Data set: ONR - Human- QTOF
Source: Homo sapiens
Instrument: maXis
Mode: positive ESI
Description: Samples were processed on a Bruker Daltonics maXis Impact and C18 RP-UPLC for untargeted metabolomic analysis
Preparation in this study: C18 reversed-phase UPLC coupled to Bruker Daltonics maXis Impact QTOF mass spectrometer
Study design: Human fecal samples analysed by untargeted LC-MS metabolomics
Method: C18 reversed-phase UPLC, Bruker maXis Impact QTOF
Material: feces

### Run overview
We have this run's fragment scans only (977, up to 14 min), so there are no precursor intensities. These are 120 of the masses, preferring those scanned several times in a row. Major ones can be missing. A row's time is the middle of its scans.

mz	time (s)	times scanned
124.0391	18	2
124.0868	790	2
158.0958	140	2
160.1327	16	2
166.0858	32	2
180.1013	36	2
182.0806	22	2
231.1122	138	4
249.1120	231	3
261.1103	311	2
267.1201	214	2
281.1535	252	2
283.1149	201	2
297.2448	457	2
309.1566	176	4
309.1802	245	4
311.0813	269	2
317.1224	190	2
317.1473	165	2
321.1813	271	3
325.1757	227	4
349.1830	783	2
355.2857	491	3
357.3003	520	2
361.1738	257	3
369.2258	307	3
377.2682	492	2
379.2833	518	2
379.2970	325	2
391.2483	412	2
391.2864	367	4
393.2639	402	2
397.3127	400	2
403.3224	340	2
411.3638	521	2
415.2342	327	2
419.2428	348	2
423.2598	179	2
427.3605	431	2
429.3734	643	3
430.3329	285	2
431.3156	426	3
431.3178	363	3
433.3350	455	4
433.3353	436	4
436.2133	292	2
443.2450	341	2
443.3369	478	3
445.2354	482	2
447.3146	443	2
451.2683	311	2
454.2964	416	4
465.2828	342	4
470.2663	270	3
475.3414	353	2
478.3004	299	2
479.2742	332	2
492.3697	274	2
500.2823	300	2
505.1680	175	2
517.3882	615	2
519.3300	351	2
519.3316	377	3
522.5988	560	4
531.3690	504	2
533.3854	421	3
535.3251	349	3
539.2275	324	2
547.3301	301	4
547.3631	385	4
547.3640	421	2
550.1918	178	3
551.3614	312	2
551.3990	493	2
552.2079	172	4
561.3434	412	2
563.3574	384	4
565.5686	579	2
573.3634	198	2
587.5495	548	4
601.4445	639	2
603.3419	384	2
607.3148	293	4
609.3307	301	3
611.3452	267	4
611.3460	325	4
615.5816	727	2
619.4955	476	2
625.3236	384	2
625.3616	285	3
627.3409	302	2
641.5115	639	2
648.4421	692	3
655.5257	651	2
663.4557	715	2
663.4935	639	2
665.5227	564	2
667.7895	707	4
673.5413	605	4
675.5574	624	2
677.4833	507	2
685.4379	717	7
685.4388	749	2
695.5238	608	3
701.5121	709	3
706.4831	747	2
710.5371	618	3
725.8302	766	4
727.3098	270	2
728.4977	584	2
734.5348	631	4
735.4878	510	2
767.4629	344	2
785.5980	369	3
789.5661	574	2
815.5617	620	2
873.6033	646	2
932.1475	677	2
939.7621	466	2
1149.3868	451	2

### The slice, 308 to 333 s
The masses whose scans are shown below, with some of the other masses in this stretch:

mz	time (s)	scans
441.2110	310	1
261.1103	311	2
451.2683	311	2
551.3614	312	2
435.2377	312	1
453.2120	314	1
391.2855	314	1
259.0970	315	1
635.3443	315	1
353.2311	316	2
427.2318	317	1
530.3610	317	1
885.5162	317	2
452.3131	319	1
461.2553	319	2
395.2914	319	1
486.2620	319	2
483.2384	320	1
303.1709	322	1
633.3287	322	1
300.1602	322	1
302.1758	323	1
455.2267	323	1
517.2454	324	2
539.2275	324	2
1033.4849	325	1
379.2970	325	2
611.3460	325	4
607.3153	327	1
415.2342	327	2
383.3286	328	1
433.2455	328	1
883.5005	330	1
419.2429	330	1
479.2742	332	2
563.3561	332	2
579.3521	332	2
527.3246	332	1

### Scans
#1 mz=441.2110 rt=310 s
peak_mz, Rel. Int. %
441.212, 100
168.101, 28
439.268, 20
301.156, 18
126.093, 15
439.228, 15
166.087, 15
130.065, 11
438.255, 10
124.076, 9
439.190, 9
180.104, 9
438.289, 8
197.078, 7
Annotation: Best ion formula, uncertain: C20H34NaO9+. A better scan would help confirm this. Some main peaks are unassigned, so the spectrum may be mixed.

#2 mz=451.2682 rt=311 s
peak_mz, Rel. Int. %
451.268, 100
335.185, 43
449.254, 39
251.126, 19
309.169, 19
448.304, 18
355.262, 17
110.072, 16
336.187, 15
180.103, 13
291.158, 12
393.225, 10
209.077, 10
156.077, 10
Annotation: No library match. Formula candidates: C20H39N2O9+, score 0.16.

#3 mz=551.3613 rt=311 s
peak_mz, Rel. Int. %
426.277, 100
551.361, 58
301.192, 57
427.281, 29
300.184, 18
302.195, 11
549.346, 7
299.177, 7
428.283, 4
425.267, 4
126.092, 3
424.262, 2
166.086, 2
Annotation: Best ion formula, uncertain: C32H47N4O4+.
Assigned peaks:
- 551.361 = C32H47N4O4+ (precursor)
- 301.192 = C18H25N2O2+

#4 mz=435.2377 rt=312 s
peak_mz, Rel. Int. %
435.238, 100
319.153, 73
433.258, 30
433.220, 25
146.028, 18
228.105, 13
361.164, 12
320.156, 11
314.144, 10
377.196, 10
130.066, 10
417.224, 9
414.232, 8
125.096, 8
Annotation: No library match. Formula: undetermined. Precursor loses H2O to 417.224.

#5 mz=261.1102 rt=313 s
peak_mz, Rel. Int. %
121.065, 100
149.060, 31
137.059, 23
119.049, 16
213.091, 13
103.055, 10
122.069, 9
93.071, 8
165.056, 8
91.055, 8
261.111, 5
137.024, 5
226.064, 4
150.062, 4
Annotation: Best ion formula, uncertain: C13H18NaO4+. A better scan would help confirm this.
Assigned peaks:
- 261.111 = C13H18NaO4+ (precursor)
- 213.091 = C12H14NaO2+ (loss of CH4O2)
- 165.056 = C9H9O3+ (loss of C4H9NaO)
- 149.060 = C9H9O2+
- 137.024 = C7H5O3+
- 121.065 = C8H9O+
- 119.049 = C8H7O+
- 103.055 = C8H7+
- 93.071 = C7H9+
- 91.055 = C7H7+

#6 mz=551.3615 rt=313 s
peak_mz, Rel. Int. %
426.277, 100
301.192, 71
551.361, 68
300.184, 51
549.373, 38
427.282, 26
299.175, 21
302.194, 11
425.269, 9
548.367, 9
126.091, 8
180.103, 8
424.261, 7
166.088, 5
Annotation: Best ion formula, uncertain: C32H47N4O4+.
Assigned peaks:
- 551.361 = C32H47N4O4+ (precursor)
- 425.269 = C27H37O4+
- 301.192 = C18H25N2O2+
- 180.103 = C10H14NO2+
- 166.088 = C9H12NO2+
- 126.091 = C7H12NO+

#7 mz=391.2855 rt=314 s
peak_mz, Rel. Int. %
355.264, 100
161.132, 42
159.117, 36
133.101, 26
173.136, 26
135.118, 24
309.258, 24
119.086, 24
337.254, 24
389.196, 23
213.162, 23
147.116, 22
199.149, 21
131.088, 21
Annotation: Ion formula C24H39O4+; adduct and structure open. Class: Steroids and steroid derivatives.
Assigned peaks:
- 355.264 = C24H35O2+ (loss of 2 H2O)
- 337.254 = C24H33O+ (loss of 3 H2O)
- 309.258 = C23H33+
- 213.162 = C16H21+
- 199.149 = C15H19+
- 161.132 = C12H17+
- 159.117 = C12H15+
- 147.116 = C11H15+
- 135.118 = C10H15+
- 133.101 = C10H13+
- 131.088 = C10H11+
- 119.086 = C9H11+

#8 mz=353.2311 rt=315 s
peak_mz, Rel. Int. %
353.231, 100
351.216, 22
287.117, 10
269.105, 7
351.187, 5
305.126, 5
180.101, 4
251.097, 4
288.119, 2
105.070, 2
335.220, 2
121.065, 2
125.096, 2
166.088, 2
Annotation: Ion formula C18H34NaO5+; adduct and structure open. A better scan would help confirm this.

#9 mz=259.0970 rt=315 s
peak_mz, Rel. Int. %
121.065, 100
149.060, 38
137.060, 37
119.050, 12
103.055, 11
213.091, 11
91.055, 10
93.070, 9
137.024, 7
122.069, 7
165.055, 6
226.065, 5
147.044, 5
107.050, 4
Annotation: [M+H]+ of C15H14O4: O-Desmethylangolensin, CC(C(=O)c1ccc(O)cc1O)c1ccc(O)cc1. Class: Stilbenes.
Assigned peaks:
- 213.091 = C14H13O2+ (loss of CH2O2)
- 165.055 = C9H9O3+ (*C(C)C(=O)c1ccc(O)cc1O)
- 149.060 = C9H9O2+ (*C(=O)C(C)c1ccc(O)cc1)
- 147.044 = C9H7O2+
- 137.060 = C8H9O2+
- 137.024 = C7H5O3+ (*C(=O)c1ccc(O)cc1O)
- 121.065 = C8H9O+ (*C(C)c1ccc(O)cc1)
- 119.050 = C8H7O+
- 107.050 = C7H7O+
- 103.055 = C8H7+
- 93.070 = C7H9+
- 91.055 = C7H7+ benzyl/tropylium
Candidates for C15H14O4 [M+H]+, with the chance of each:
- 92% O-Desmethylangolensin, CC(C(=O)c1ccc(O)cc1O)c1ccc(O)cc1
- 8% none of these

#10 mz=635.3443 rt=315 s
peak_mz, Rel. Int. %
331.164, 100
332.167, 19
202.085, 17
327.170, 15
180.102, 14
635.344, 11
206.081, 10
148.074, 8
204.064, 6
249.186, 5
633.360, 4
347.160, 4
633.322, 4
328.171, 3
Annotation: C33H48N4NaO7+; most likely C33H48N4O7 as [M+Na]+. No structure assigned. Class: Tetrapyrroles and derivatives. This ion alone may not settle the call.

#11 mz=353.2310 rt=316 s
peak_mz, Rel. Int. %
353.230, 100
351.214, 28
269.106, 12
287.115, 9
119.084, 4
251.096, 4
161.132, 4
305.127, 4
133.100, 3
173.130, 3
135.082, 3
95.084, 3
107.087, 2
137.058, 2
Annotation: Ion formula C18H34NaO5+; adduct and structure open. A better scan would help confirm this.

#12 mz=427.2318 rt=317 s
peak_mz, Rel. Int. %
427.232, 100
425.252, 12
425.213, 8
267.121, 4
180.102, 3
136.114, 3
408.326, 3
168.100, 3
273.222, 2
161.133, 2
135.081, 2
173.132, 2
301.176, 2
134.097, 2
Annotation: Ion formula C20H36NaO8+; adduct and structure open. A better scan would help confirm this.

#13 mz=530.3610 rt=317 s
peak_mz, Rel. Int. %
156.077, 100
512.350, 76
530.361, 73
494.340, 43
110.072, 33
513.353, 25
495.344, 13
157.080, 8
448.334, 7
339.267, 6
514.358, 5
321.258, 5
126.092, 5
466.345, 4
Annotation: C30H47N3O5, seen as [M+H]+. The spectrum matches His-DCA, CC(CCC(=O)NC(Cc1c[nH]cn1)C(=O)O)C1CCC2C3CCC4CC(O)CCC4(C)C3CC(O)C12C (MSI level 2). The spectrum does not separate it from His-CDCA (CC(CCC(=O)NC(Cc1c[nH]cn1)C(=O)O)C1CCC2C3C(O)CC4CC(O)CCC4(C)C3CCC12C).
Assigned peaks:
- 530.361 = C30H48N3O5+ (precursor)
- 512.350 = C30H46N3O4+ (loss of H2O)
- 494.340 = C30H44N3O3+ (loss of 2 H2O)
- 466.345 = C29H44N3O2+ (loss of CH2O2 + H2O)
- 448.334 = C29H42N3O+
- 156.077 = C6H10N3O2+
- 110.072 = C5H8N3+

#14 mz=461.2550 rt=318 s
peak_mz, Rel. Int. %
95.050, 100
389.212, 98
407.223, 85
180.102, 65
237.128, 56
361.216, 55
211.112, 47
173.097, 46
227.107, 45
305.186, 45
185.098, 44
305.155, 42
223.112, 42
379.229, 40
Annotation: C26H37O7+; most likely C26H36O7 as [M+H]+. No structure assigned.
Assigned peaks:
- 407.223 = C26H31O4+ (loss of 3 H2O)
- 389.212 = C26H29O3+
- 379.229 = C25H31O3+
- 361.216 = C25H29O2+
- 237.128 = C17H17O+
- 227.107 = C15H15O2+
- 223.112 = C16H15O+
- 211.112 = C15H15O+
- 185.098 = C13H13O+
- 173.097 = C12H13O+
- 95.050 = C6H7O+
Candidates for C26H36O7 [M+H]+, with the chance of each:
- 13% Tridesacetoxykhivorin, CC1(C)C(O)CC(O)C2(C)C1CC(O)C1(C)C2CCC2(C)C(c3ccoc3)OC(=O)C3OC321
- 4% CC1(C)C(O)CC(O)C2(C)C1CC(=O)C1(C)C2CCC2(C)C(c3ccoc3)OC(=O)CC21O
- 83% none of these

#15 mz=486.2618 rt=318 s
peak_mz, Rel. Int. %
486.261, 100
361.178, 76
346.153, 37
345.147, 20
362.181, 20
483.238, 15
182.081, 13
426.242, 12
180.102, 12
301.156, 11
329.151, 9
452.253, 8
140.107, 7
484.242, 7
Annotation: C26H36N3O6+; most likely C26H35N3O6 as [M+H]+. No structure assigned.
Assigned peaks:
- 486.261 = C26H36N3O6+ (precursor)
- 426.242 = C24H32N3O4+ (loss of C2H4O2)
- 301.156 = C17H21N2O3+
- 182.081 = C9H12NO3+
- 180.102 = C10H14NO2+
- 140.107 = C8H14NO+

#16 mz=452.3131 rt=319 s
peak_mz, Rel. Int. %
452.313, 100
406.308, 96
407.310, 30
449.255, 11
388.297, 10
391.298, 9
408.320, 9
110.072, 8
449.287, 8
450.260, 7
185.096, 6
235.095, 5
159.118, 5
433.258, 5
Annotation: C24H42N3O5+; most likely C24H41N3O5 as [M+H]+. No structure assigned.
Assigned peaks:
- 452.313 = C24H42N3O5+ (precursor)
- 408.320 = C23H42N3O3+ (loss of CO2)
- 406.308 = C23H40N3O3+ (loss of CH2O2)
- 391.298 = C23H39N2O3+ (loss of CH3NO2)
- 388.297 = C23H38N3O2+ (loss of CH2O2 + H2O)
- 235.095 = C13H15O4+
- 185.096 = C13H13O+
- 159.118 = C12H15+
- 110.072 = C5H8N3+
Candidates for C24H41N3O5 [M+H]+, with the chance of each:
- 17% O=C(O)CCCCCCCCCCCCCCCCC(=O)NC(Cc1cnc[nH]1)C(=O)O (in silico)
- 83% none of these

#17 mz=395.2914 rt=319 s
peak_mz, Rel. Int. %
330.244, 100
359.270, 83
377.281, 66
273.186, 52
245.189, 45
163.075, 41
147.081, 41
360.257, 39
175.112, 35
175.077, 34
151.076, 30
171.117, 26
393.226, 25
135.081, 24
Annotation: Best ion formula, uncertain: C22H39N2O4+. A better scan would help confirm this.
Assigned peaks:
- 377.281 = C22H37N2O3+ (loss of H2O)
- 360.257 = C22H34NO3+ (loss of H2O + NH3)
- 359.270 = C22H35N2O2+ (loss of 2 H2O)
- 330.244 = C21H32NO2+
- 175.112 = C12H15O+
- 175.077 = C11H11O2+
- 171.117 = C13H15+
- 163.075 = C10H11O2+
- 151.076 = C9H11O2+
- 147.081 = C10H11O+
- 135.081 = C9H11O+

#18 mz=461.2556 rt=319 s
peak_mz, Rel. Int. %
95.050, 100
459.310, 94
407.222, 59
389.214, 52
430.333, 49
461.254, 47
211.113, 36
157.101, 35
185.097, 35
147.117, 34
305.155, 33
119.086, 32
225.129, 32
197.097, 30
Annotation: C26H37O7+; most likely C26H36O7 as [M+H]+. No structure assigned.
Assigned peaks:
- 461.254 = C26H37O7+ (precursor)
- 407.222 = C26H31O4+ (loss of 3 H2O)
- 389.214 = C26H29O3+
- 225.129 = C16H17O+
- 211.113 = C15H15O+
- 197.097 = C14H13O+
- 185.097 = C13H13O+
- 157.101 = C12H13+
- 147.117 = C11H15+
- 119.086 = C9H11+
- 95.050 = C6H7O+
Candidates for C26H36O7 [M+H]+, with the chance of each:
- 14% Tridesacetoxykhivorin, CC1(C)C(O)CC(O)C2(C)C1CC(O)C1(C)C2CCC2(C)C(c3ccoc3)OC(=O)C3OC321
- 5% CC1(C)C(O)CC(O)C2(C)C1CC(=O)C1(C)C2CCC2(C)C(c3ccoc3)OC(=O)CC21O
- 81% none of these

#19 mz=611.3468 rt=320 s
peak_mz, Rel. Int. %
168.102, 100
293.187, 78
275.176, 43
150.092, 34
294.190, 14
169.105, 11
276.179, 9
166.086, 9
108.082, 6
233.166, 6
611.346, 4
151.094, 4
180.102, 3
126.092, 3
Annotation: Best ion formula, uncertain: C33H47N4O7+. Class: Tetrapyrroles and derivatives.
Assigned peaks:
- 611.346 = C33H47N4O7+ (precursor)
- 293.187 = C16H25N2O3+
- 275.176 = C16H23N2O2+
- 233.166 = C14H21N2O+
- 168.102 = C9H14NO2+
- 166.086 = C9H12NO2+
- 150.092 = C9H12NO+
- 108.082 = C7H10N+

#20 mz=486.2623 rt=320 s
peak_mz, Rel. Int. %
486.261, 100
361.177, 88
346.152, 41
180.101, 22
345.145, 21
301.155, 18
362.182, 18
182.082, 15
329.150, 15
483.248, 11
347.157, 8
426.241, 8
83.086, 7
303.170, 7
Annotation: C26H36N3O6+; most likely C26H35N3O6 as [M+H]+. No structure assigned.
Assigned peaks:
- 486.261 = C26H36N3O6+ (precursor)
- 426.241 = C24H32N3O4+ (loss of C2H4O2)
- 345.145 = C18H21N2O5+
- 329.150 = C18H21N2O4+
- 303.170 = C17H23N2O3+
- 301.155 = C17H21N2O3+
- 182.082 = C9H12NO3+
- 180.101 = C10H14NO2+
- 83.086 = C6H11+

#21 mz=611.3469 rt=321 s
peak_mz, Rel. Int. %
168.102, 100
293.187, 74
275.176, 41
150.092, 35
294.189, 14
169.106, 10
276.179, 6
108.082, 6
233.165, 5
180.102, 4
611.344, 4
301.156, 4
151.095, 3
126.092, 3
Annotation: Best ion formula, uncertain: C33H47N4O7+. Class: Tetrapyrroles and derivatives.
Assigned peaks:
- 611.344 = C33H47N4O7+ (precursor)
- 293.187 = C16H25N2O3+
- 275.176 = C16H23N2O2+
- 233.165 = C14H21N2O+
- 180.102 = C10H14NO2+
- 168.102 = C9H14NO2+
- 150.092 = C9H12NO+
- 108.082 = C7H10N+

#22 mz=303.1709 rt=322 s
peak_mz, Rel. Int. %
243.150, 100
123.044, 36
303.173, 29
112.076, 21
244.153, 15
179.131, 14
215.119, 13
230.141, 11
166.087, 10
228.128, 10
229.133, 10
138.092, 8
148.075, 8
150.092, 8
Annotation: Best ion formula, uncertain: C17H23N2O3+.
Assigned peaks:
- 303.173 = C17H23N2O3+ (precursor)
- 243.150 = C15H19N2O+ (loss of C2H4O2)
- 229.133 = C14H17N2O+ (loss of C3H6O2)
- 215.119 = C13H15N2O+ (loss of C4H8O2)
- 166.087 = C9H12NO2+
- 150.092 = C9H12NO+
- 148.075 = C9H10NO+
- 138.092 = C8H12NO+
- 123.044 = C7H7O2+
- 112.076 = C6H10NO+

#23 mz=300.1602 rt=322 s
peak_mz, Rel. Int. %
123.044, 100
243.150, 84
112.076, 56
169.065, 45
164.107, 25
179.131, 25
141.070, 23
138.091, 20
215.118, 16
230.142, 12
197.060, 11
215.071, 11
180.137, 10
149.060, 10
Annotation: Tentatively O=C(C=CC=CC=Cc1ccc(O)c(O)c1)N1CCCCC1 (C18H21NO3, [M+H]+).
Assigned peaks:
- 215.071 = C13H11O3+ (loss of C5H11N)
- 197.060 = C13H9O2+
- 180.137 = C11H18NO+
- 169.065 = C12H9O+
- 164.107 = C10H14NO+
- 149.060 = C9H9O2+
- 141.070 = C11H9+
- 138.091 = C8H12NO+
- 123.044 = C7H7O2+
- 112.076 = C6H10NO+
Candidates for C18H21NO3 [M+H]+, with the chance of each:
- 61% O=C(C=CC=CC=Cc1ccc(O)c(O)c1)N1CCCCC1
- 39% none of these

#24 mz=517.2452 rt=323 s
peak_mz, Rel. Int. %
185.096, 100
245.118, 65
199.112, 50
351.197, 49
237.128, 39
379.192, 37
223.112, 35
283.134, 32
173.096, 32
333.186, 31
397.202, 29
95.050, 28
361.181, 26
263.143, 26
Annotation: C28H37O9+; most likely C28H36O9 as [M+H]+. No structure assigned.
Assigned peaks:
- 397.202 = C24H29O5+
- 379.192 = C24H27O4+
- 351.197 = C23H27O3+
- 333.186 = C23H25O2+
- 283.134 = C18H19O3+
- 263.143 = C19H19O+
- 245.118 = C15H17O3+
- 237.128 = C17H17O+
- 223.112 = C16H15O+
- 199.112 = C14H15O+
- 185.096 = C13H13O+
- 173.096 = C12H13O+
- 95.050 = C6H7O+

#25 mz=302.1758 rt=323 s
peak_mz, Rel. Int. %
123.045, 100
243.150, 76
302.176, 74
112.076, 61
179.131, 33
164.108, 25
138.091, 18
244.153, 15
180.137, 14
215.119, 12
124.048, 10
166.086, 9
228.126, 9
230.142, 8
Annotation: C18H24NO3+; most likely C18H23NO3 as [M+H]+. No structure assigned.
Assigned peaks:
- 302.176 = C18H24NO3+ (precursor)
- 166.086 = C9H12NO2+
- 164.108 = C10H14NO+
- 138.091 = C8H12NO+
- 123.045 = C7H7O2+
- 112.076 = C6H10NO+
Candidates for C18H23NO3 [M+H]+, with the chance of each:
- 17% O=C(C=CC=CCCc1ccc(O)c(O)c1)N1CCCCC1 (in silico)
- 83% none of these

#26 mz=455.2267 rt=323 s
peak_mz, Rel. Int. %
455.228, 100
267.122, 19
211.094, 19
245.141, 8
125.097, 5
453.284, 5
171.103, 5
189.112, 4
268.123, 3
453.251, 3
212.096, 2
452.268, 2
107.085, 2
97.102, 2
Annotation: Best ion formula, uncertain: C21H36NaO9+.
Assigned peaks:
- 455.228 = C21H36NaO9+ (precursor)
- 245.141 = C12H21O5+
- 211.094 = C9H16NaO4+
- 189.112 = C9H17O4+
- 171.103 = C9H15O3+
- 125.097 = C8H13O+
- 97.102 = C7H13+

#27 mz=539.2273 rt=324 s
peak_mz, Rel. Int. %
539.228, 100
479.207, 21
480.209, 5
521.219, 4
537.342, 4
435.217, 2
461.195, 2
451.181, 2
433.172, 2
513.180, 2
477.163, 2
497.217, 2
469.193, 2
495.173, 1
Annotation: Comes out with scan 24, and the two masses fit one molecule, C28H36O9, as [M+H]+ there and [M+Na]+ here. That would make the ion C28H36NaO9+.
Assigned peaks:
- 539.228 = C28H36NaO9+ (precursor)
- 521.219 = C28H34NaO8+ (loss of H2O)
- 497.217 = C26H34NaO8+ (loss of C2H2O)
- 479.207 = C26H32NaO7+ (loss of C2H4O2)
- 451.181 = C26H27O7+

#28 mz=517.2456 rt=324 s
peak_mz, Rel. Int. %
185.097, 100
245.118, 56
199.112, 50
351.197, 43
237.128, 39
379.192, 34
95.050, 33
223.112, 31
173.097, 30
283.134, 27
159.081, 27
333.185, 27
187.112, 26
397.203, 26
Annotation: C28H37O9+; most likely C28H36O9 as [M+H]+. No structure assigned.
Assigned peaks:
- 397.203 = C24H29O5+
- 379.192 = C24H27O4+
- 351.197 = C23H27O3+
- 333.185 = C23H25O2+
- 283.134 = C18H19O3+
- 245.118 = C15H17O3+
- 237.128 = C17H17O+
- 223.112 = C16H15O+
- 199.112 = C14H15O+
- 187.112 = C13H15O+
- 185.097 = C13H13O+
- 173.097 = C12H13O+
- 159.081 = C11H11O+
- 95.050 = C6H7O+

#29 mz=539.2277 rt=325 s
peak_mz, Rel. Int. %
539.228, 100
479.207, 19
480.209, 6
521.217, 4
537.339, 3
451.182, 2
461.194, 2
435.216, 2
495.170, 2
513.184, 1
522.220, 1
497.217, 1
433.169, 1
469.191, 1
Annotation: Comes out with scan 24, and the two masses fit one molecule, C28H36O9, as [M+H]+ there and [M+Na]+ here. So this ion is probably C28H36NaO9+.
Assigned peaks:
- 539.228 = C28H36NaO9+ (precursor)
- 521.217 = C28H34NaO8+ (loss of H2O)
- 497.217 = C26H34NaO8+ (loss of C2H2O)
- 469.191 = C26H29O8+
- 451.182 = C26H27O7+
- 433.169 = C26H25O6+

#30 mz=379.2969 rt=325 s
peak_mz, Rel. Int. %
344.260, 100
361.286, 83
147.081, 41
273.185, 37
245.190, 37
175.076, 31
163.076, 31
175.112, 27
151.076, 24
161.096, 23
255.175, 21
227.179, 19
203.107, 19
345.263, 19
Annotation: C22H39N2O3+; most likely C22H38N2O3 as [M+H]+. No structure assigned.
Assigned peaks:
- 361.286 = C22H37N2O2+ (loss of H2O)
- 344.260 = C22H34NO2+ (loss of H2O + NH3)
- 245.190 = C17H25O+
- 203.107 = C13H15O2+
- 175.112 = C12H15O+
- 175.076 = C11H11O2+
- 163.076 = C10H11O2+
- 161.096 = C11H13O+
- 151.076 = C9H11O2+
- 147.081 = C10H11O+

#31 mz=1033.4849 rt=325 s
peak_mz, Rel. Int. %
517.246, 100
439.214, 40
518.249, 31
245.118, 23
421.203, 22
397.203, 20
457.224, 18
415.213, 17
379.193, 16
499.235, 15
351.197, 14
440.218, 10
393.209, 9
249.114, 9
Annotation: Elutes with scan 24, and the two masses fit one molecule, C28H36O9, as [M+H]+ there and [2M+H]+ here. The ion is then C56H73O18+.
Assigned peaks:
- 421.203 = C26H29O5+
- 415.213 = C24H31O6+
- 397.203 = C24H29O5+
- 379.193 = C24H27O4+
- 351.197 = C23H27O3+
- 249.114 = C14H17O4+
- 245.118 = C15H17O3+

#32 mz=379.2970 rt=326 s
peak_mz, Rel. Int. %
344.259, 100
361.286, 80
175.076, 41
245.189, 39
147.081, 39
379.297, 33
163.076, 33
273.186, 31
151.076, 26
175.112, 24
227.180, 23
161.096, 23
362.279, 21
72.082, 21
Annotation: C22H39N2O3+; most likely C22H38N2O3 as [M+H]+. No structure assigned.
Assigned peaks:
- 379.297 = C22H39N2O3+ (precursor)
- 361.286 = C22H37N2O2+ (loss of H2O)
- 344.259 = C22H34NO2+ (loss of H2O + NH3)
- 175.112 = C12H15O+
- 175.076 = C11H11O2+
- 163.076 = C10H11O2+
- 161.096 = C11H13O+
- 151.076 = C9H11O2+
- 147.081 = C10H11O+
- 72.082 = C4H10N+

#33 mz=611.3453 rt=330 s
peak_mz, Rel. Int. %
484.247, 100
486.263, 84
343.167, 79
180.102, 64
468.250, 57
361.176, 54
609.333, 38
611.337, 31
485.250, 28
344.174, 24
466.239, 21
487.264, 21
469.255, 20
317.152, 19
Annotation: C33H47N4O7+; most likely C33H46N4O7 as [M+H]+. No structure assigned. Class: Tetrapyrroles and derivatives. A better scan would help confirm this.
Assigned peaks:
- 180.102 = C10H14NO2+

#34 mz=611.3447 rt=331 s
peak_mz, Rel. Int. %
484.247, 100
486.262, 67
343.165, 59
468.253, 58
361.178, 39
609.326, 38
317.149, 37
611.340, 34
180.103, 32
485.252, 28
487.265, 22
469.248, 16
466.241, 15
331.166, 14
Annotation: C33H47N4O7+; most likely C33H46N4O7 as [M+H]+. No structure assigned. Class: Tetrapyrroles and derivatives. A better scan would help confirm this.
Assigned peaks:
- 611.340 = C33H47N4O7+ (precursor)
- 466.241 = C31H32NO3+
- 180.103 = C10H14NO2+

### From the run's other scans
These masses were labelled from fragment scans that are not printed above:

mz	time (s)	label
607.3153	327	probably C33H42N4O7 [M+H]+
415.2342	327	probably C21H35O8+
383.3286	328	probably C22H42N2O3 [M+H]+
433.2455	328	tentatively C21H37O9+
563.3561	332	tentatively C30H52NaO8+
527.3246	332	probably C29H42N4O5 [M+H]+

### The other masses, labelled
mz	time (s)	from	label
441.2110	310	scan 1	tentatively C20H34NaO9+ (the spectrum may be mixed)
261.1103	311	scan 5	tentatively C13H18NaO4+
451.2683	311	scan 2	unassigned
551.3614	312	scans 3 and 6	tentatively C32H47N4O4+
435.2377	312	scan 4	unassigned
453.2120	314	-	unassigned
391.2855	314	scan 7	C24H39O4+
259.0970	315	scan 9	O-Desmethylangolensin, C15H14O4 [M+H]+
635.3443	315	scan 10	probably C33H48N4O7 [M+Na]+
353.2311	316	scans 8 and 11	probably C18H34NaO5+
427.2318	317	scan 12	probably C20H36NaO8+
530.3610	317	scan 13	putatively His-DCA or an isomer, C30H47N3O5 [M+H]+
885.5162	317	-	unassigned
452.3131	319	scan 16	probably C24H41N3O5 [M+H]+
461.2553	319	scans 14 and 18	probably C26H36O7 [M+H]+
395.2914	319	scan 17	tentatively C22H39N2O4+
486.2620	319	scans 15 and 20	probably C26H35N3O6 [M+H]+
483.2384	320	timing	probably [M+Na]+ of the molecule that gives 461.2553 (C26H36O7)
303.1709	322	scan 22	tentatively C17H23N2O3+
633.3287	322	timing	probably [M+Na]+ of the molecule that gives 611.3460 (C33H46N4O7)
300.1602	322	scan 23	tentatively O=C(C=CC=CC=Cc1ccc(O)c(O)c1)N1CCCCC1, C18H21NO3 [M+H]+
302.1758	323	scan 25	probably C18H23NO3 [M+H]+
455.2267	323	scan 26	tentatively C21H36NaO9+
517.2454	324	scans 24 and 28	probably C28H36O9 [M+H]+
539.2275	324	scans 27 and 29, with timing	probably [M+Na]+ of the molecule that gives 517.2454 (C28H36O9)
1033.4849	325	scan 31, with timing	probably [2M+H]+ of the molecule that gives 517.2454 (C28H36O9)
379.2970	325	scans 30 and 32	probably C22H38N2O3 [M+H]+
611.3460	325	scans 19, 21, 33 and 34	probably C33H46N4O7 [M+H]+
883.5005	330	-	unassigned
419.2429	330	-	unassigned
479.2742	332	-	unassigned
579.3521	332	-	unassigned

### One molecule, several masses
- At 319 s, 2 masses probably come from one molecule, C26H36O7: 461.2553 [M+H]+ and 483.2384 [M+Na]+.
- At 324 s, 3 masses probably come from one molecule, C28H36O9: 517.2454 [M+H]+, 539.2275 [M+Na]+ and 1033.4849 [2M+H]+.
- At 325 s, 2 masses probably come from one molecule, C33H46N4O7: 611.3460 [M+H]+ and 633.3287 [M+Na]+.